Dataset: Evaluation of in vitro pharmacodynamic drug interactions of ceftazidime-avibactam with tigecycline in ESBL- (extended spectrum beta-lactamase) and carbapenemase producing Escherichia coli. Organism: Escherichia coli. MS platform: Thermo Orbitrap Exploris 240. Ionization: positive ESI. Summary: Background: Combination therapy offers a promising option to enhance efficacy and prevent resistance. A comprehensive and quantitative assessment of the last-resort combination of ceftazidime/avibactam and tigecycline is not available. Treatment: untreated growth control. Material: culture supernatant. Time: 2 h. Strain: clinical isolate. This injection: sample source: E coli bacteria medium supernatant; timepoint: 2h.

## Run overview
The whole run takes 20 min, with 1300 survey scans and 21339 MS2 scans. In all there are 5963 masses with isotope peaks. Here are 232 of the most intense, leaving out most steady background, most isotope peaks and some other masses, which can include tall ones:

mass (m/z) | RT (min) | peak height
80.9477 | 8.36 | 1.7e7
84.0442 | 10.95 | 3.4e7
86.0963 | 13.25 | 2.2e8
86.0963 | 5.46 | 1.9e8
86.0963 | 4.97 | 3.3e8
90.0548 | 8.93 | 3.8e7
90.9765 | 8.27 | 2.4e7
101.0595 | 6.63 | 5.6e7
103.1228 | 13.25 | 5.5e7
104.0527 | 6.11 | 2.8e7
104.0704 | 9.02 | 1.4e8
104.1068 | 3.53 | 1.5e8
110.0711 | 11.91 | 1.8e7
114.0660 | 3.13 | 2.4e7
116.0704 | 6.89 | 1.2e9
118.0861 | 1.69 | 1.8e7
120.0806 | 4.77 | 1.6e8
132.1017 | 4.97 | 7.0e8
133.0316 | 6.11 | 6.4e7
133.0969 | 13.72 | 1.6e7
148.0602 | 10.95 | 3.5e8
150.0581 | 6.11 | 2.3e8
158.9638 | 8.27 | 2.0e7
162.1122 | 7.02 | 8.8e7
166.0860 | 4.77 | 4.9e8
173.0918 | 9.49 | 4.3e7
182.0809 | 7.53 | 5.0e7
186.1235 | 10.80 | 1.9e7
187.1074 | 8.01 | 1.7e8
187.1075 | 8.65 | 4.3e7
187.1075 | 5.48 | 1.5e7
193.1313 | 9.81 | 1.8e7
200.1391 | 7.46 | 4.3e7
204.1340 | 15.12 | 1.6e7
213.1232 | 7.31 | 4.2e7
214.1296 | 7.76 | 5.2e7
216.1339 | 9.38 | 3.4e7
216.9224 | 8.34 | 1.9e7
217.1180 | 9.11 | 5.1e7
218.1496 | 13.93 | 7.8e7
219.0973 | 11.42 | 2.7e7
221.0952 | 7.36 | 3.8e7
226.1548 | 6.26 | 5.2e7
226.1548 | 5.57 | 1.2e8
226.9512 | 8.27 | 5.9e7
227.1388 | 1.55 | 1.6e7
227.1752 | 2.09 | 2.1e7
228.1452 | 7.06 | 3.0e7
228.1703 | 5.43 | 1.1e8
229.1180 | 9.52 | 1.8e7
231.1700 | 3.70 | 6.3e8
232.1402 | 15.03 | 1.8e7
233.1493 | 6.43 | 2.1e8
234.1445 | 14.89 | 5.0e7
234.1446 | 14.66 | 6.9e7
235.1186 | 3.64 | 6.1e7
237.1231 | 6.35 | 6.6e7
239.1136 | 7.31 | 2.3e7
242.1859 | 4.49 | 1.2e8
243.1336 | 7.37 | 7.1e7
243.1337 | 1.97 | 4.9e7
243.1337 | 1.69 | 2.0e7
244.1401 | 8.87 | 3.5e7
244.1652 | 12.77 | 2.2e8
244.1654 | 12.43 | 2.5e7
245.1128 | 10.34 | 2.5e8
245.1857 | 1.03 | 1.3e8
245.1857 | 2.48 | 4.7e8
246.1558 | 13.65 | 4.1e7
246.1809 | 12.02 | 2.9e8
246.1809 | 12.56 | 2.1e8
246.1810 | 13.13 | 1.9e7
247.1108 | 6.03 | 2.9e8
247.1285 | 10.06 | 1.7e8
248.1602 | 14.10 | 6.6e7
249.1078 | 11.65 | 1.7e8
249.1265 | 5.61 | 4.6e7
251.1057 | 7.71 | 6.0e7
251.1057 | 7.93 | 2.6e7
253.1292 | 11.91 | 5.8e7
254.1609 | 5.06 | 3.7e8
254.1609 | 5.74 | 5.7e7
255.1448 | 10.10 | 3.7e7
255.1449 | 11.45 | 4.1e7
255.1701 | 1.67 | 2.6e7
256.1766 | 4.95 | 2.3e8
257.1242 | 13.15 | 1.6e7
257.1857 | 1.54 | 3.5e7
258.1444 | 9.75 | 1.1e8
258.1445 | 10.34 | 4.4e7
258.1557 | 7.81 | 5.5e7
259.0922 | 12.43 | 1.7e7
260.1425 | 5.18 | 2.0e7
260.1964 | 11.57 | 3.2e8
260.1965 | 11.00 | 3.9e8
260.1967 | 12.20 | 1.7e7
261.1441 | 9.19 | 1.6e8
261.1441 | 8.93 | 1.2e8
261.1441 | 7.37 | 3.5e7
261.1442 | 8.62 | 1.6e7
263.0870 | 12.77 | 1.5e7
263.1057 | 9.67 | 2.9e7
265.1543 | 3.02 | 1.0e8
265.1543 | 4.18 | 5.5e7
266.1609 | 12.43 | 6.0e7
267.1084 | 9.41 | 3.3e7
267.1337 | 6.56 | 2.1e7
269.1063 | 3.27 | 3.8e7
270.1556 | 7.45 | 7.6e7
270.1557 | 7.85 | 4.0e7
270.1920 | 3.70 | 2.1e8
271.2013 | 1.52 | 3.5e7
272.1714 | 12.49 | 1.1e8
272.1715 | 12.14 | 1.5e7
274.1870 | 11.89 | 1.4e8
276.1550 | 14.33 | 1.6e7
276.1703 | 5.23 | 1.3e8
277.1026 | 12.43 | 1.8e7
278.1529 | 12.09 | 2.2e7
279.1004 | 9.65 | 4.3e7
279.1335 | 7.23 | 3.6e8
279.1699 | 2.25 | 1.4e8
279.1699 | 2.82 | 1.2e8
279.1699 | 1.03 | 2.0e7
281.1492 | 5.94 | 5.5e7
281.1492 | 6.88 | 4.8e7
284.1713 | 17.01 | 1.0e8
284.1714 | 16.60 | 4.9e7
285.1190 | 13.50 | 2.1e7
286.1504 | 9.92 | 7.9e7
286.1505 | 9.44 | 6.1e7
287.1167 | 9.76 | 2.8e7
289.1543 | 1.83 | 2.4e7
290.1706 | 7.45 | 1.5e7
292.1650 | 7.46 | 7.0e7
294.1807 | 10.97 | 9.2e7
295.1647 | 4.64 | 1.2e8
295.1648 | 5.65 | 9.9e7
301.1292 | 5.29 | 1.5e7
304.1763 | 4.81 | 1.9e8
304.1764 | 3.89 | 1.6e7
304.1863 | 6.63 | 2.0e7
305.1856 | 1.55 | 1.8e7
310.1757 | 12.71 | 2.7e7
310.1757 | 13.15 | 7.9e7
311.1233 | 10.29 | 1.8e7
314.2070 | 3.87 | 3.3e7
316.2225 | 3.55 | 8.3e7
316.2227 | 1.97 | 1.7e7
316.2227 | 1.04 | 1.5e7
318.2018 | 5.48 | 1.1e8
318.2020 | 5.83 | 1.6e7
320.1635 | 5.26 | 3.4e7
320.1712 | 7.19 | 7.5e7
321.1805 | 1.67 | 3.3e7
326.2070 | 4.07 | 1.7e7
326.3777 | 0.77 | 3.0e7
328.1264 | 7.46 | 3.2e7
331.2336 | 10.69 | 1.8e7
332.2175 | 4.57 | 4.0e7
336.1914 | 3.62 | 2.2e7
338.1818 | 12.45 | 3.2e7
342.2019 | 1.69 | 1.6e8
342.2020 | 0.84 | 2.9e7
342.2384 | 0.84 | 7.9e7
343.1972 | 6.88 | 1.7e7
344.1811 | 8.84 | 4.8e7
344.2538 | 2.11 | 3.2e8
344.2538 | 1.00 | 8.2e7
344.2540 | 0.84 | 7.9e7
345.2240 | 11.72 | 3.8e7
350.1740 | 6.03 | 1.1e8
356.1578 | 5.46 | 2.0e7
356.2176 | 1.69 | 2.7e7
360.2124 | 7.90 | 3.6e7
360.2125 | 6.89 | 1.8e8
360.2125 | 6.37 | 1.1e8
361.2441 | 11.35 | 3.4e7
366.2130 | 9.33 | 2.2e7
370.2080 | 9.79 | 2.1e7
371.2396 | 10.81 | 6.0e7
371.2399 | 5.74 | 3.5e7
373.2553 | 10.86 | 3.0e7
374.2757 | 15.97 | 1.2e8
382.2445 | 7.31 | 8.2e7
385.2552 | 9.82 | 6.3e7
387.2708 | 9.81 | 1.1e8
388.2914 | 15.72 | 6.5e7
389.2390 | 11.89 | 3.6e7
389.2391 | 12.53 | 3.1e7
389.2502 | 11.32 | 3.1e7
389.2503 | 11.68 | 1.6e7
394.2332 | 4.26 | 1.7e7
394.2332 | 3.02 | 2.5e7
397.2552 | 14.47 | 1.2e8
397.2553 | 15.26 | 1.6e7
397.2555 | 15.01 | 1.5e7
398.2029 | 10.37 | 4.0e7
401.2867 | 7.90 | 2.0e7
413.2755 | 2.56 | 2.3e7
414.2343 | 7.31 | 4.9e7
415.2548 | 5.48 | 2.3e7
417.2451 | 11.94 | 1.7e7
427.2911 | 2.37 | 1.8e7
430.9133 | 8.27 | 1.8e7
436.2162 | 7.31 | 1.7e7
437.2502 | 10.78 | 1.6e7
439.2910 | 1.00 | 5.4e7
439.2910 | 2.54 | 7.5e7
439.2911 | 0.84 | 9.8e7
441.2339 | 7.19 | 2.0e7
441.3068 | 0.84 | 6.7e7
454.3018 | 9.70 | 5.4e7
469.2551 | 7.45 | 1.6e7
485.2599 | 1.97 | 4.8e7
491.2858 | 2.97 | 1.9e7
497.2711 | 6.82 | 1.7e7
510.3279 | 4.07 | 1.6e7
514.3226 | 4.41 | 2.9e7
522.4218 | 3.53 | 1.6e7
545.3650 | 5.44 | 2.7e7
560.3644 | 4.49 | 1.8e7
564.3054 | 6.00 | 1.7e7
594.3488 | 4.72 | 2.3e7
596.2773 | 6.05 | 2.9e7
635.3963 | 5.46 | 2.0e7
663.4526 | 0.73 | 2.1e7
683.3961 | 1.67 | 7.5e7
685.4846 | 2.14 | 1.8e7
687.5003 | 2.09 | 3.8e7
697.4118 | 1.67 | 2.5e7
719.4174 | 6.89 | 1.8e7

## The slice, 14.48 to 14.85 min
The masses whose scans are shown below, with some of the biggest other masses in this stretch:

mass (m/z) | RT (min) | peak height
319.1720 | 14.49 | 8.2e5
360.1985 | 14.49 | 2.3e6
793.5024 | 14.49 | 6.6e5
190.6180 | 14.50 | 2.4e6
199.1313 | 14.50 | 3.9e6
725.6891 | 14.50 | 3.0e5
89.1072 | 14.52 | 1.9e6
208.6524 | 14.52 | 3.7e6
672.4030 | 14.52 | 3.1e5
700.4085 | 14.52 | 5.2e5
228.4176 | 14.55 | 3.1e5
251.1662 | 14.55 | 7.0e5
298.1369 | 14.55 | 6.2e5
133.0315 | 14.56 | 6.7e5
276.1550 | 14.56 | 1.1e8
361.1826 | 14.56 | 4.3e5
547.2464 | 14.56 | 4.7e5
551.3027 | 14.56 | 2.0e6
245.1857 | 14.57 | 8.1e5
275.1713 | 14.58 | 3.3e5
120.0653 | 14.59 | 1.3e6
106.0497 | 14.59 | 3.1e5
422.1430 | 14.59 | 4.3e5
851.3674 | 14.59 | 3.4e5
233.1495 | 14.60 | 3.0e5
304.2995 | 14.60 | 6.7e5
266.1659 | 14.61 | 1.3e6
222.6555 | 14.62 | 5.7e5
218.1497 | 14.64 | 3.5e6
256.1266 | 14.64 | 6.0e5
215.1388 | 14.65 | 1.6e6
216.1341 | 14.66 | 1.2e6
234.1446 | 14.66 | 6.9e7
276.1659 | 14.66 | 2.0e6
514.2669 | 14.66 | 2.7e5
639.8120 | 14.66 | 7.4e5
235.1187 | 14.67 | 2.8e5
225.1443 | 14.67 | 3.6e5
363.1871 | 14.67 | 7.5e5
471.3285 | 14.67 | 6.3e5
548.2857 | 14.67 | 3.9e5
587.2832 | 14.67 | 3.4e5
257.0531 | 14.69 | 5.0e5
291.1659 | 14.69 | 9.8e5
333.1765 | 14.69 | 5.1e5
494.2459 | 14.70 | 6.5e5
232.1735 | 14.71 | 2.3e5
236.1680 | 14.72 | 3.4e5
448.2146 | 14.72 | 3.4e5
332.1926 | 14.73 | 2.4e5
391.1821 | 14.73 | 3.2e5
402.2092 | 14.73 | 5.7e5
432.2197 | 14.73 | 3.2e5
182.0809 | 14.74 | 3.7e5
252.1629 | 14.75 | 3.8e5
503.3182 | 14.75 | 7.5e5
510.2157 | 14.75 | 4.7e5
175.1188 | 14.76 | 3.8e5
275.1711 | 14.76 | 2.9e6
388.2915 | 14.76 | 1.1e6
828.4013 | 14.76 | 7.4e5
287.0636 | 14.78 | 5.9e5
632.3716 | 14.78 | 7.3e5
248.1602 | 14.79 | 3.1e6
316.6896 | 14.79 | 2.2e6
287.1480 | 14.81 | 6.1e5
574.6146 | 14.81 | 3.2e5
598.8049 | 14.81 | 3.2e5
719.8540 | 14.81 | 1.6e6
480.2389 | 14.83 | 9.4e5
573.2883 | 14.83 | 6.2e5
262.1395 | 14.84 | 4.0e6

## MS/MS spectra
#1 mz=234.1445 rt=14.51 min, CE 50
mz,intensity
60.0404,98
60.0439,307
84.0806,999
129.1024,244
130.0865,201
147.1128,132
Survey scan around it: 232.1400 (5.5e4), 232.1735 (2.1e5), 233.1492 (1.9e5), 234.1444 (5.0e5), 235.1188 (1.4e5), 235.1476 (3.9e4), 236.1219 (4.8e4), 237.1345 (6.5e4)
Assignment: Composition C9H20N3O4+; not identified further. Likely class: Carboxylic acids and derivatives.
Annotated peaks:
- 60.0439: C2H6NO+
- 84.0806: C5H10N+
- 129.1024: C6H13N2O+
- 130.0865: C6H12NO2+
- 147.1128: C6H15N2O2+ (C3H5NO2 lost)

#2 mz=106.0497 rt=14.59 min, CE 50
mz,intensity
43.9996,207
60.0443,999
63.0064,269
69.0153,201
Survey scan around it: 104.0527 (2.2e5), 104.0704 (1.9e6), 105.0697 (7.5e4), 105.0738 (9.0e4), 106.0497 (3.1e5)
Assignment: Ion C3H8NO3+, likely [M+H]+ of C3H7NO3; structure open.
Chance of each structure for C3H7NO3 [M+H]+:
- SERINE, NC(CO)C(=O)O (34%)
- other (66%)
Annotated peaks:
- 60.0443: C2H6NO+ (CH2O2 lost)

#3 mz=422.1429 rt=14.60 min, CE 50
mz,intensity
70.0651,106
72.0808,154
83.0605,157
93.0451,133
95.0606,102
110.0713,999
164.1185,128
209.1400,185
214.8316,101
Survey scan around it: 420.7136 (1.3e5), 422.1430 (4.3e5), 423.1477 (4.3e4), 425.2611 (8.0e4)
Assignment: Ion C14H25N5O8P+, likely [M+H]+ of C14H24N5O8P; structure open. Likely class: Carboxylic acids and derivatives.
Chance of each structure for C14H24N5O8P [M+H]+:
- CC(C)C(NC(=O)C(N)Cc1cnc[nH]1)C(=O)NC(COP(=O)(O)O)C(=O)O (in silico) (20%)
- other (80%)
Annotated peaks:
- 70.0651: C4H8N+
- 72.0808: C4H10N+
- 83.0605: C4H7N2+
- 93.0451: C5H5N2+
- 95.0606: C5H7N2+
- 110.0713: C5H8N3+
- 164.1185: C9H14N3+
- 209.1400: C10H17N4O+

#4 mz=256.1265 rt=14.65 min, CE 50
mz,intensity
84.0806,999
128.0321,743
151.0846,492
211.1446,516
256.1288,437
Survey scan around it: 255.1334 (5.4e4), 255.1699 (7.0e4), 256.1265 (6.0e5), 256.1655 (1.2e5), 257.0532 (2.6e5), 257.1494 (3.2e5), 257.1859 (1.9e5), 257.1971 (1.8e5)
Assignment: Ion C9H19N3NaO4+, likely [M+Na]+ of C9H19N3O4; structure open. This ion alone may not settle the call.
Annotated peaks:
- 84.0806: C5H10N+
- 128.0321: C3H7NNaO3+
- 151.0846: C6H12N2NaO+
- 256.1288: precursor

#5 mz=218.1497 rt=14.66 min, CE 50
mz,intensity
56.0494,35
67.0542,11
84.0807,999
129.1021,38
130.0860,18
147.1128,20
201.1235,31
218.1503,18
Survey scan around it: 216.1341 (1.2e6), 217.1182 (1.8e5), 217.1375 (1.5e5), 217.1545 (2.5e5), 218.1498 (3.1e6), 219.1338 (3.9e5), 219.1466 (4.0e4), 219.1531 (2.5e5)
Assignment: Composition C9H20N3O3+; not identified further. Likely class: Carboxylic acids and derivatives.
Annotated peaks:
- 84.0807: C5H10N+
- 218.1503: precursor

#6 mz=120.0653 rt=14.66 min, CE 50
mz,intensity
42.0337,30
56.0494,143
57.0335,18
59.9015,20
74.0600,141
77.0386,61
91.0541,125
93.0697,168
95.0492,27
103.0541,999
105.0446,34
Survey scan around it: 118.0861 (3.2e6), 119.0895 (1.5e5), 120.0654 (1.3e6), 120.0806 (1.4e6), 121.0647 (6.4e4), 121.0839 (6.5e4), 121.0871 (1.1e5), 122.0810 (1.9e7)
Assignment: Composition C4H10NO3+; not identified further. The spectrum may be mixed.

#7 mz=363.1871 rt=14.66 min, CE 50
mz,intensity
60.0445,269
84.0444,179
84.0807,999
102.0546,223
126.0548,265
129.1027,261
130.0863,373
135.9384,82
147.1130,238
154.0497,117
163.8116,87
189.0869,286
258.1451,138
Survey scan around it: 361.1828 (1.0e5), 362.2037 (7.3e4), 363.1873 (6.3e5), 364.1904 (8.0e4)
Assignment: Ion C14H27N4O7+, likely [M+H]+ of C14H26N4O7; structure open. Likely class: Polypeptides.
Chance of each structure for C14H26N4O7 [M+H]+:
- Ser-Glu-Lys, NCCCCC(NC(=O)C(CCC(=O)O)NC(=O)C(N)CO)C(=O)O (44%)
- other (56%)
Annotated peaks:
- 60.0445: C2H6NO+
- 84.0444: C4H6NO+
- 84.0807: C5H10N+
- 102.0546: C4H8NO2+
- 126.0548: C6H8NO2+
- 129.1027: C6H13N2O+
- 130.0863: C6H12NO2+
- 147.1130: C6H15N2O2+
- 154.0497: C7H8NO3+
- 189.0869: C7H13N2O4+
- 258.1451: C11H20N3O4+

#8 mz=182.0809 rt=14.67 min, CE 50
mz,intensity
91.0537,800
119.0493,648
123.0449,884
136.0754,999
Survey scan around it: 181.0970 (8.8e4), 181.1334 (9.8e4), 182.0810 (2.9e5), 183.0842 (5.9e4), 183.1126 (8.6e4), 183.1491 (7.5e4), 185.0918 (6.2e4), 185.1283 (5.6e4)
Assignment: [M+H]+ of C9H11NO3; a weak lead is Tyrosine, NC(Cc1ccc(O)cc1)C(=O)O or something close to it.
Chance of each structure for C9H11NO3 [M+H]+:
- Tyrosine, NC(Cc1ccc(O)cc1)C(=O)O (43%)
- 3-Hydroxyphenylalanine, NC(Cc1cccc(O)c1)C(=O)O (6%)
- o-Tyrosine, NC(Cc1ccccc1O)C(=O)O (6%)
- other (45%)
Annotated peaks:
- 91.0537: C7H7+ (C2H5NO3 lost)
- 119.0493: C8H7O+ (CH5NO2 lost)
- 123.0449: C7H7O2+ (C2H5NO lost)
- 136.0754: C8H10NO+ (CH2O2 lost)

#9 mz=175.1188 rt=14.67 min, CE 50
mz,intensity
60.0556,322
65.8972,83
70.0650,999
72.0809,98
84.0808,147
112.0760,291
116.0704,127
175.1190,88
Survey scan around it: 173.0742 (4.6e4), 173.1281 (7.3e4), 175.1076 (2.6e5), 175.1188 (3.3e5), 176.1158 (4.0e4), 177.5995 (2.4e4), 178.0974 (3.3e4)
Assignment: Tentatively Arginine, NC(N)=NCCCC(N)C(=O)O (C6H14N4O2, [M+H]+). Likely class: Carboxylic acids and derivatives. This scan alone may not settle the call.
Chance of each structure for C6H14N4O2 [M+H]+:
- Arginine, NC(N)=NCCCC(N)C(=O)O (70%)
- other (30%)
Annotated peaks:
- 70.0650: C4H8N+
- 72.0809: C4H10N+
- 84.0808: C5H10N+ (CH5N3O2 lost)
- 116.0704: C5H10NO2+ (CH5N3 lost)
- 175.1190: precursor

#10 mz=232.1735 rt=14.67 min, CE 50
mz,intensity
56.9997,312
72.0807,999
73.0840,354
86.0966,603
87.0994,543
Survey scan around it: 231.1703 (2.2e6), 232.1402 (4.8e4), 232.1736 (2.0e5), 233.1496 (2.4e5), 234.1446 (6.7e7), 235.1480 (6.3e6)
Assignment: [M+H]+ of C11H22N2O3; a weak lead is ValylIsoleucine, CCC(C)C(NC(=O)C(N)C(C)C)C(=O)O or something close to it. What was isolated is the M+1 isotope of that ion.

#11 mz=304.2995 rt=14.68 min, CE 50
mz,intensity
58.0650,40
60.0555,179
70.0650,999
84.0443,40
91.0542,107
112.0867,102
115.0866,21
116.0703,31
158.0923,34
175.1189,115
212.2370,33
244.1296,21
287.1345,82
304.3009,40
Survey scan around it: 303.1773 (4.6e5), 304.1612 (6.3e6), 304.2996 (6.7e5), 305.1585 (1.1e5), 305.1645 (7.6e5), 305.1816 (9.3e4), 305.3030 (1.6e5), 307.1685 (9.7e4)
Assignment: [M]+ of C21H38N; a weak lead is Benzododecinium, CCCCCCCCCCCC[N+](C)(C)Cc1ccccc1 or something close to it. The spectrum may be mixed.
Annotated peaks:
- 70.0650: C4H8N+
- 91.0542: C7H7+
- 304.3009: precursor

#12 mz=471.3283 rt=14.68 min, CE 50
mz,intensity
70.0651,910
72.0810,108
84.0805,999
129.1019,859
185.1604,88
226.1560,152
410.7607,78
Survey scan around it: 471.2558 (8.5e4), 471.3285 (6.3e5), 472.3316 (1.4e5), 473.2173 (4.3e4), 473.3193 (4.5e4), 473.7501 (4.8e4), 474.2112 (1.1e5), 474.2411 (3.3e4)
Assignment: Ion C22H43N6O5+, likely [M+H]+ of C22H42N6O5; structure open. Likely class: Polypeptides.
Chance of each structure for C22H42N6O5 [M+H]+:
- CC(C)C(NC(=O)C(CCCCN)NC(=O)C1CCCN1)C(=O)NC(CCCCN)C(=O)O (in silico) (20%)
- other (80%)
Annotated peaks:
- 70.0651: C4H8N+
- 72.0810: C4H10N+
- 84.0805: C5H10N+
- 129.1019: C6H13N2O+

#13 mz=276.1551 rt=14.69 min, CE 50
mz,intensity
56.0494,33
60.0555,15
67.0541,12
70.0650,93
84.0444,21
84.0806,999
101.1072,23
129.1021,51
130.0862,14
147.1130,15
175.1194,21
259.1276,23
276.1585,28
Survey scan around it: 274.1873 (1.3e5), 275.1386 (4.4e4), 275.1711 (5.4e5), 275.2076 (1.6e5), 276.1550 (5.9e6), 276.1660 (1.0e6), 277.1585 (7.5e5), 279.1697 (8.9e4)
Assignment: [M+H]+ of C11H21N3O5; a weak lead is lysylglutamic acid, NCCCCC(N)C(=O)NC(CCC(=O)O)C(=O)O or something close to it. Likely class: Carboxylic acids and derivatives.
Annotated peaks:
- 70.0650: C4H8N+
- 84.0806: C5H10N+
- 129.1021: C6H13N2O+

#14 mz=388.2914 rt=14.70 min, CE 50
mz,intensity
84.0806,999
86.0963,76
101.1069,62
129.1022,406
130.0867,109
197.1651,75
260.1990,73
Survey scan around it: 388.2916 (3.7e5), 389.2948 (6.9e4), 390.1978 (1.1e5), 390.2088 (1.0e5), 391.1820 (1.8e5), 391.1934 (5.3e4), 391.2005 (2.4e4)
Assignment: Ion C18H38N5O4+, likely [M+H]+ of C18H37N5O4; structure open.
Chance of each structure for C18H37N5O4 [M+H]+:
- lysylleucyllysine, CC(C)CC(NC(=O)C(N)CCCCN)C(=O)NC(CCCCN)C(=O)O (13%)
- leucyllysyllysine, CC(C)CC(N)C(=O)NC(CCCCN)C(=O)NC(CCCCN)C(=O)O (4%)
- lysylisoleucyllysine, CCC(C)C(NC(=O)C(N)CCCCN)C(=O)NC(CCCCN)C(=O)O (4%)
- other (79%)
Annotated peaks:
- 84.0806: C5H10N+
- 86.0963: C5H12N+
- 101.1069: C5H13N2+
- 129.1022: C6H13N2O+
- 130.0867: C6H12NO2+
- 197.1651: C11H21N2O+

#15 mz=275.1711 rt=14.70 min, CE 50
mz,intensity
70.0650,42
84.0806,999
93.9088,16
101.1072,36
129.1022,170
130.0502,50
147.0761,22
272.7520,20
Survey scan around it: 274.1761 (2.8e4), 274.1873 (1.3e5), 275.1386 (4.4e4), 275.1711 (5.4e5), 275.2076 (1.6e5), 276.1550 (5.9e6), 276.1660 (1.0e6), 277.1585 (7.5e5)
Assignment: [M+H]+ of C11H22N4O4; a weak lead is Lys-Gln, NCCCCC(N)C(=O)NC(CCC(N)=O)C(=O)O or something close to it. Likely class: Carboxylic acids and derivatives.
Annotated peaks:
- 70.0650: C4H8N+
- 84.0806: C5H10N+
- 129.1022: C6H13N2O+
- 130.0502: C5H8NO3+

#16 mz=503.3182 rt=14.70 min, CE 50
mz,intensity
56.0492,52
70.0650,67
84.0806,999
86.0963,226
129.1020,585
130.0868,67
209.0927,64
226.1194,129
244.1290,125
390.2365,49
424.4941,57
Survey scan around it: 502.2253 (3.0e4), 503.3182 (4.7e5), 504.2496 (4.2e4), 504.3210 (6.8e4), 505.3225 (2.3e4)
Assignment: Ion C22H43N6O7+, likely [M+H]+ of C22H42N6O7; structure open.
Chance of each structure for C22H42N6O7 [M+H]+:
- CCC(C)C(N)C(=O)NC(CC(=O)O)C(=O)NC(CCCCN)C(=O)NC(CCCCN)C(=O)O (in silico) (9%)
- CC(C)CC(N)C(=O)NC(CC(=O)O)C(=O)NC(CCCCN)C(=O)NC(CCCCN)C(=O)O (in silico) (3%)
- other (88%)
Annotated peaks:
- 56.0492: C3H6N+
- 70.0650: C4H8N+
- 84.0806: C5H10N+
- 86.0963: C5H12N+
- 129.1020: C6H13N2O+
- 130.0868: C6H12NO2+
- 209.0927: C10H13N2O3+
- 244.1290: C10H18N3O4+

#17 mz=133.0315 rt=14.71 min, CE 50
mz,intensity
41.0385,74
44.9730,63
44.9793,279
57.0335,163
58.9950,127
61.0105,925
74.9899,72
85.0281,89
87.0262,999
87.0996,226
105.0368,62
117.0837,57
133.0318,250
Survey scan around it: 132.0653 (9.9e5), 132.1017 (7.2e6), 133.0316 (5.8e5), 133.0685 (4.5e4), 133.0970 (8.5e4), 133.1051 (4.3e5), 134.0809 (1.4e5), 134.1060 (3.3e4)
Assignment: Ion C5H9O2S+, likely [M+H]+ of C5H8O2S; structure open. The spectrum may be mixed.
Chance of each structure for C5H8O2S [M+H]+:
- 3-methylsulfanyloxolan-2-one, CSC1CCOC1=O (19%)
- other (81%)
Annotated peaks:
- 41.0385: C3H5+ (C2H4O2S lost)
- 44.9793: CHS+ (C4H8O2 lost)
- 57.0335: C3H5O+ (C2H4OS lost)
- 58.9950: C2H3S+ (C3H6O2 lost)
- 61.0105: C2H5S+ (C3H4O2 lost)
- 74.9899: C2H3OS+ (C3H6O lost)
- 85.0281: C4H5O2+ (CH4S lost)
- 87.0262: C4H7S+ (CH2O2 lost)
- 105.0368: C4H9OS+ (CO lost)
- 133.0318: precursor

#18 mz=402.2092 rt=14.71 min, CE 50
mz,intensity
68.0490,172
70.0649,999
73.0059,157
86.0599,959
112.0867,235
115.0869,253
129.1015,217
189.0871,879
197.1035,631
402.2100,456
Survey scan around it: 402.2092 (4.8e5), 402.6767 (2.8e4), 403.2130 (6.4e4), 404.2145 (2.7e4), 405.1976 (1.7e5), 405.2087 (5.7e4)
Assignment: Ion C15H28N7O6+, likely [M+H]+ of C15H27N7O6; structure open.
Chance of each structure for C15H27N7O6 [M+H]+:
- N=C(N)NCCCC(NC(=O)CN)C(=O)N1CC(O)CC1C(=O)NCC(=O)O (in silico) (17%)
- other (83%)
Annotated peaks:
- 68.0490: C4H6N+
- 70.0649: C4H8N+
- 86.0599: C4H8NO+
- 112.0867: C5H10N3+
- 115.0869: C5H11N2O+
- 129.1015: C6H13N2O+
- 189.0871: C7H13N2O4+
- 197.1035: C8H13N4O2+
- 402.2100: precursor

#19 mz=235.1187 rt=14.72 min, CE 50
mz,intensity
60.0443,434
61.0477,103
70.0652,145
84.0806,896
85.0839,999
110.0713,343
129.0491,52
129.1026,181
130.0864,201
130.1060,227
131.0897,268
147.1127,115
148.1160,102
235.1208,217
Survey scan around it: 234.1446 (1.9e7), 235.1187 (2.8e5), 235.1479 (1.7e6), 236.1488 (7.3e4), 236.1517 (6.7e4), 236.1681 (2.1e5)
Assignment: Composition C11H15N4O2+; not identified further. This scan alone may not settle the call. The spectrum may be mixed.
Annotated peaks:
- 60.0443: C2H6NO+
- 70.0652: C4H8N+
- 84.0806: C5H10N+
- 110.0713: C5H8N3+
- 130.0864: C6H12NO2+
- 235.1208: precursor

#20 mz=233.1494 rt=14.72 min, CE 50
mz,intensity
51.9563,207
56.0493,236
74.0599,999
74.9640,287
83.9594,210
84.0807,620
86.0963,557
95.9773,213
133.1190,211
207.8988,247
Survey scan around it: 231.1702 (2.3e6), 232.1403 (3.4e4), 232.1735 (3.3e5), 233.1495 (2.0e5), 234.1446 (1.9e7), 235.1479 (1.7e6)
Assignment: Low-mass fragments fit 86.0963 C5H12N+, 84.0807 C5H10N+, 74.0599 C3H8NO+, 56.0493 C3H6N+. Possible markers: 86.0963 (leucine or isoleucine immonium), 84.0807 (lysine or pipecolate immonium).

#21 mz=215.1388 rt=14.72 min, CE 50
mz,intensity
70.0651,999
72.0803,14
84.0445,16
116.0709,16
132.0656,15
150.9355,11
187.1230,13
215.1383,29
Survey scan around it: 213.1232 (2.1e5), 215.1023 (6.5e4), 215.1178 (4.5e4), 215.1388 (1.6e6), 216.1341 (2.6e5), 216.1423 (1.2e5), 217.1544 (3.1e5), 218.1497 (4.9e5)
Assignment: [M+H]+ of C10H18N2O3; probably H-Pro-Val-OH, CC(C)C(NC(=O)C1CCCN1)C(=O)O or a near isomer.
Annotated peaks:
- 70.0651: C4H8N+
- 215.1383: precursor

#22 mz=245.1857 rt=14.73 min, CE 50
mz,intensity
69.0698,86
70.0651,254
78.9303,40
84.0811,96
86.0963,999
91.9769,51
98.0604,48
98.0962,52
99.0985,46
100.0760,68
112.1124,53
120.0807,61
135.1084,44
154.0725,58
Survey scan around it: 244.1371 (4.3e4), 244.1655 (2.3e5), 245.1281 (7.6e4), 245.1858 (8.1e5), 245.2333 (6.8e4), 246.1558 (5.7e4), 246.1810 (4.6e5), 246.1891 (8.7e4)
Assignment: [M+H]+ of C12H24N2O3; a weak lead is H-Leu-Ile-OH, CCC(C)C(NC(=O)C(N)CC(C)C)C(=O)O or something close to it.
Annotated peaks:
- 69.0698: C5H9+
- 70.0651: C4H8N+
- 84.0811: C5H10N+
- 86.0963: C5H12N+
- 98.0604: C5H8NO+
- 98.0962: C6H12N+
- 100.0760: C5H10NO+
- 112.1124: C7H14N+
- 120.0807: C8H10N+

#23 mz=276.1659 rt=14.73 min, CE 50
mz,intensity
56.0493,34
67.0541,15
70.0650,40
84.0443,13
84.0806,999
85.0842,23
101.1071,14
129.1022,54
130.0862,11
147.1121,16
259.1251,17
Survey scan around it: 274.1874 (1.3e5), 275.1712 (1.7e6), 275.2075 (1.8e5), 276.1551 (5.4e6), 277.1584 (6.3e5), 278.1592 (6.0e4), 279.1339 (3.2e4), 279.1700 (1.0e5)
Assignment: Ranked ion formulas (unconfirmed): C10H22N5O4+ 0.71. Top candidate: [M+H]+ of C10H21N5O4. Under C10H22N5O4+: assigned product ions: 129.1022 C6H13N2O+, 84.0806 C5H10N+. The spectrum may be mixed.

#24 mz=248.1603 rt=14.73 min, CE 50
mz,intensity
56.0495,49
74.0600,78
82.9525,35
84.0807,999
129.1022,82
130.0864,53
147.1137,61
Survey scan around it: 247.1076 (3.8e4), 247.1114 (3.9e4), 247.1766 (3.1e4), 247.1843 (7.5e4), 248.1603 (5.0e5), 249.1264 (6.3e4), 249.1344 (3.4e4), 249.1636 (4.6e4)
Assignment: [M+H]+ of C10H21N3O4; probably Thr-Lys, CC(O)C(N)C(=O)NC(CCCCN)C(=O)O or a near isomer.
Annotated peaks:
- 56.0495: C3H6N+
- 74.0600: C3H8NO+
- 84.0807: C5H10N+
- 129.1022: C6H13N2O+
- 130.0864: C6H12NO2+

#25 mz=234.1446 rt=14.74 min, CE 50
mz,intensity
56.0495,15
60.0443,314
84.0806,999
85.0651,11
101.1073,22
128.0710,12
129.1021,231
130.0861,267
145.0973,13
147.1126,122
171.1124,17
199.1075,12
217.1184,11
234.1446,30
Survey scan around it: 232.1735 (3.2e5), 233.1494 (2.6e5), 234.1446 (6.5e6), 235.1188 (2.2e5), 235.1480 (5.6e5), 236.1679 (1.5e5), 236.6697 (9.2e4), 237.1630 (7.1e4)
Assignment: Comes out with scan 4, and together they fit one molecule, C9H19N3O4, as [M+Na]+ there and [M+H]+ here. [M+H]+ of C9H19N3O4; probably Seryl-lysine, NCCCCC(NC(=O)C(N)CO)C(=O)O or a near isomer.
Annotated peaks:
- 60.0443: C2H6NO+
- 84.0806: C5H10N+
- 129.1021: C6H13N2O+
- 130.0861: C6H12NO2+
- 147.1126: C6H15N2O2+ (C3H5NO2 lost)
- 234.1446: precursor

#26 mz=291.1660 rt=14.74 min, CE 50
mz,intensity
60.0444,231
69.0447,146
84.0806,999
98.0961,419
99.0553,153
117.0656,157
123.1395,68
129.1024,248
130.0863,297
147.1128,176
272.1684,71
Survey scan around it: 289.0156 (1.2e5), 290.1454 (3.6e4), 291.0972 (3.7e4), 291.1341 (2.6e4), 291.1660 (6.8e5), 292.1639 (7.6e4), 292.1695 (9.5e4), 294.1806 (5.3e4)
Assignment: Ion C11H23N4O5+, likely [M+H]+ of C11H22N4O5; structure open.
Chance of each structure for C11H22N4O5 [M+H]+:
- glycylseryllysine, NCCCCC(NC(=O)C(CO)NC(=O)CN)C(=O)O (48%)
- other (52%)
Annotated peaks:
- 60.0444: C2H6NO+
- 69.0447: C3H5N2+
- 84.0806: C5H10N+
- 98.0961: C6H12N+
- 99.0553: C4H7N2O+
- 117.0656: C4H9N2O2+
- 129.1024: C6H13N2O+
- 130.0863: C6H12NO2+
- 147.1128: C6H15N2O2+

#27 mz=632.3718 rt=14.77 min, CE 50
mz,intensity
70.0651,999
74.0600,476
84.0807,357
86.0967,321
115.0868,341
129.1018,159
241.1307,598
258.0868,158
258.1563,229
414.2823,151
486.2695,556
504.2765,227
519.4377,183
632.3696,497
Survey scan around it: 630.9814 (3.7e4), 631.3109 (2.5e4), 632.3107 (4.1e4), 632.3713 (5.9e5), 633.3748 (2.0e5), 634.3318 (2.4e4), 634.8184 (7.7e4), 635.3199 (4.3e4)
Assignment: Ion C26H50N9O9+, likely [M+H]+ of C26H49N9O9; structure open.
Annotated peaks:
- 70.0651: C4H8N+
- 74.0600: C3H8NO+
- 84.0807: C5H10N+
- 86.0967: C5H12N+
- 115.0868: C5H11N2O+
- 129.1018: C6H13N2O+
- 241.1307: C12H19NO4+•
- 258.0868: C13H12N3O3+
- 258.1563: C10H20N5O3+
- 414.2823: C18H36N7O4+
- 504.2765: C20H38N7O8+
- 632.3696: precursor

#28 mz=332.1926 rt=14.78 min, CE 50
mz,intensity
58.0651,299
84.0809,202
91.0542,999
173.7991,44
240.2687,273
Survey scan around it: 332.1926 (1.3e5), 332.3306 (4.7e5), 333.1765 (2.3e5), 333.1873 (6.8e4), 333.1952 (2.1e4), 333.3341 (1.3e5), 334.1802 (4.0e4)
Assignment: Composition C13H26N5O5+; not identified further. This ion alone may not settle the call.
Annotated peaks:
- 58.0651: C3H8N+
- 84.0809: C5H10N+
- 91.0542: C7H7+

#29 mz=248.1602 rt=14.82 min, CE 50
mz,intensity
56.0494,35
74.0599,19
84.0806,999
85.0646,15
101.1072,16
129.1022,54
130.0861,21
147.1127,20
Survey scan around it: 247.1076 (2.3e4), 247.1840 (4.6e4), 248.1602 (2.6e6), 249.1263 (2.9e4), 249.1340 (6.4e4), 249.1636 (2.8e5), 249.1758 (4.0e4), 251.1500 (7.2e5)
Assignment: Ion C10H22N3O4+, likely [M+H]+ of C10H21N3O4; structure open.
Chance of each structure for C10H21N3O4 [M+H]+:
- Lysyl threonine, CC(O)C(NC(=O)C(N)CCCCN)C(=O)O (31%)
- Thr-Lys, CC(O)C(N)C(=O)NC(CCCCN)C(=O)O (5%)
- other (64%)
Annotated peaks:
- 84.0806: C5H10N+
- 129.1022: C6H13N2O+

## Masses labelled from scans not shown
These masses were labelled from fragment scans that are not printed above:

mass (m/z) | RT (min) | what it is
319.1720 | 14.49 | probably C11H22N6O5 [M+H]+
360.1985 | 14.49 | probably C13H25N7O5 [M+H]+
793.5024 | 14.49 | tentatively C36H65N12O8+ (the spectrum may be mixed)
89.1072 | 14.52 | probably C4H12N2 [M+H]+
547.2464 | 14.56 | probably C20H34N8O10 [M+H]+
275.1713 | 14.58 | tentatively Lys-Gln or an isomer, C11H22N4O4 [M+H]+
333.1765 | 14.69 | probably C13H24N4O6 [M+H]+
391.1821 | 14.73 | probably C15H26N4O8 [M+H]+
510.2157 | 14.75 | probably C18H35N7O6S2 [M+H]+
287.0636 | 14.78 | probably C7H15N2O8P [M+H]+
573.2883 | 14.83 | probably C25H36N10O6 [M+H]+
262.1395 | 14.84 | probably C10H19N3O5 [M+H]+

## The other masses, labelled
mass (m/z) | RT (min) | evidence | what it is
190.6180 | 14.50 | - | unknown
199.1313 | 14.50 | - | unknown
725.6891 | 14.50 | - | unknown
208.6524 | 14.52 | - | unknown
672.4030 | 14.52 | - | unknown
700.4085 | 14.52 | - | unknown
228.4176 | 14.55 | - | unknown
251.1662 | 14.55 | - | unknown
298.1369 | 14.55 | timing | probably [M+Na]+ of the molecule that gives 276.1550 (tentatively lysylglutamic acid or an isomer)
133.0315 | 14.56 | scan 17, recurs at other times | probably C5H8O2S [M+H]+ (the spectrum may be mixed) (perhaps background, or a peak's tail)
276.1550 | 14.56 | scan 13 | tentatively lysylglutamic acid or an isomer, C11H21N3O5 [M+H]+
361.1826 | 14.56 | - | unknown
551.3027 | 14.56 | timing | probably [2M+H]+ of the molecule that gives 276.1550 (tentatively lysylglutamic acid or an isomer)
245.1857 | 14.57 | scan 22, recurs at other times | tentatively H-Leu-Ile-OH or an isomer, C12H24N2O3 [M+H]+ (perhaps background, or a peak's tail)
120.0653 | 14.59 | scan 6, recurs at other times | probably C4H10NO3+ (the spectrum may be mixed) (perhaps background, or a peak's tail)
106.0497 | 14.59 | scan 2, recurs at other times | probably C3H7NO3 [M+H]+ (perhaps background, or a peak's tail)
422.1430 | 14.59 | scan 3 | probably C14H24N5O8P [M+H]+
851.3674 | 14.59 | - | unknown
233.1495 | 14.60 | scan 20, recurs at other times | unknown (perhaps background, or a peak's tail)
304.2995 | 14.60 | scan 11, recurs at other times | tentatively Benzododecinium or an isomer, C21H38N [M]+ (the spectrum may be mixed), usually a lab contaminant (perhaps background, or a peak's tail)
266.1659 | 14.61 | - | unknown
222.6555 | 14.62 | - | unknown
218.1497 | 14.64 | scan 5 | C9H20N3O3+
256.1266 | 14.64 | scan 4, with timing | probably [M+Na]+ of the molecule that gives 234.1446 (likely Seryl-lysine or an isomer)
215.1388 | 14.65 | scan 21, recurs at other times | likely H-Pro-Val-OH or an isomer, C10H18N2O3 [M+H]+ (perhaps background, or a peak's tail)
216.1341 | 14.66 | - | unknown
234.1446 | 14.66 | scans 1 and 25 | likely Seryl-lysine or an isomer, C9H19N3O4 [M+H]+
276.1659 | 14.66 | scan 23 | unknown
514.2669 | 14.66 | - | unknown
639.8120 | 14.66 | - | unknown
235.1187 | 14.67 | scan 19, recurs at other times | probably C11H15N4O2+ (the spectrum may be mixed) (perhaps background, or a peak's tail)
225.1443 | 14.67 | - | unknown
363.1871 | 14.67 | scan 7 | probably C14H26N4O7 [M+H]+
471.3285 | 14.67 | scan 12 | probably C22H42N6O5 [M+H]+
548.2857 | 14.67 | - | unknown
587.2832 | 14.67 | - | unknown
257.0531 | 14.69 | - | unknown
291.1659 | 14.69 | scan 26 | probably C11H22N4O5 [M+H]+
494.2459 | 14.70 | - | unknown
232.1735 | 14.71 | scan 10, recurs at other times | perhaps an isotope peak of C11H23N2O3+ (perhaps background, or a peak's tail)
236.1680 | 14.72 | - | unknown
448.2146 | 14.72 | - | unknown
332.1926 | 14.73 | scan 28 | probably C13H26N5O5+
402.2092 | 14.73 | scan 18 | probably C15H27N7O6 [M+H]+
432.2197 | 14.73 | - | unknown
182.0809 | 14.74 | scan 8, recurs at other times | tentatively Tyrosine or an isomer, C9H11NO3 [M+H]+ (perhaps background, or a peak's tail)
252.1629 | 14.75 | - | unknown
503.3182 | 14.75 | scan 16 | probably C22H42N6O7 [M+H]+
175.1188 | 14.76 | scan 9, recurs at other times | tentatively Arginine, C6H14N4O2 [M+H]+ (perhaps background, or a peak's tail)
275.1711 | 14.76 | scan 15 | tentatively Lys-Gln or an isomer, C11H22N4O4 [M+H]+
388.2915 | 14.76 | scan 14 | probably C18H37N5O4 [M+H]+
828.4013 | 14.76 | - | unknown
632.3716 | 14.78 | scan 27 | probably C26H49N9O9 [M+H]+
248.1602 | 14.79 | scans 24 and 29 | likely Thr-Lys or an isomer, C10H21N3O4 [M+H]+
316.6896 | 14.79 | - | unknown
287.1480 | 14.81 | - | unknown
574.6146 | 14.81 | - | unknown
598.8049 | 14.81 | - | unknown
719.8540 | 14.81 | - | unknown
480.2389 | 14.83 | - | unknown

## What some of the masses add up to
- At 14.56 min, 3 masses probably come from one molecule, tentatively lysylglutamic acid or an isomer (C11H21N3O5): 276.1550 [M+H]+, 298.1369 [M+Na]+ and 551.3027 [2M+H]+.
- At 14.66 min, 2 masses probably come from one molecule, likely Seryl-lysine or an isomer (C9H19N3O4): 234.1446 [M+H]+ and 256.1266 [M+Na]+.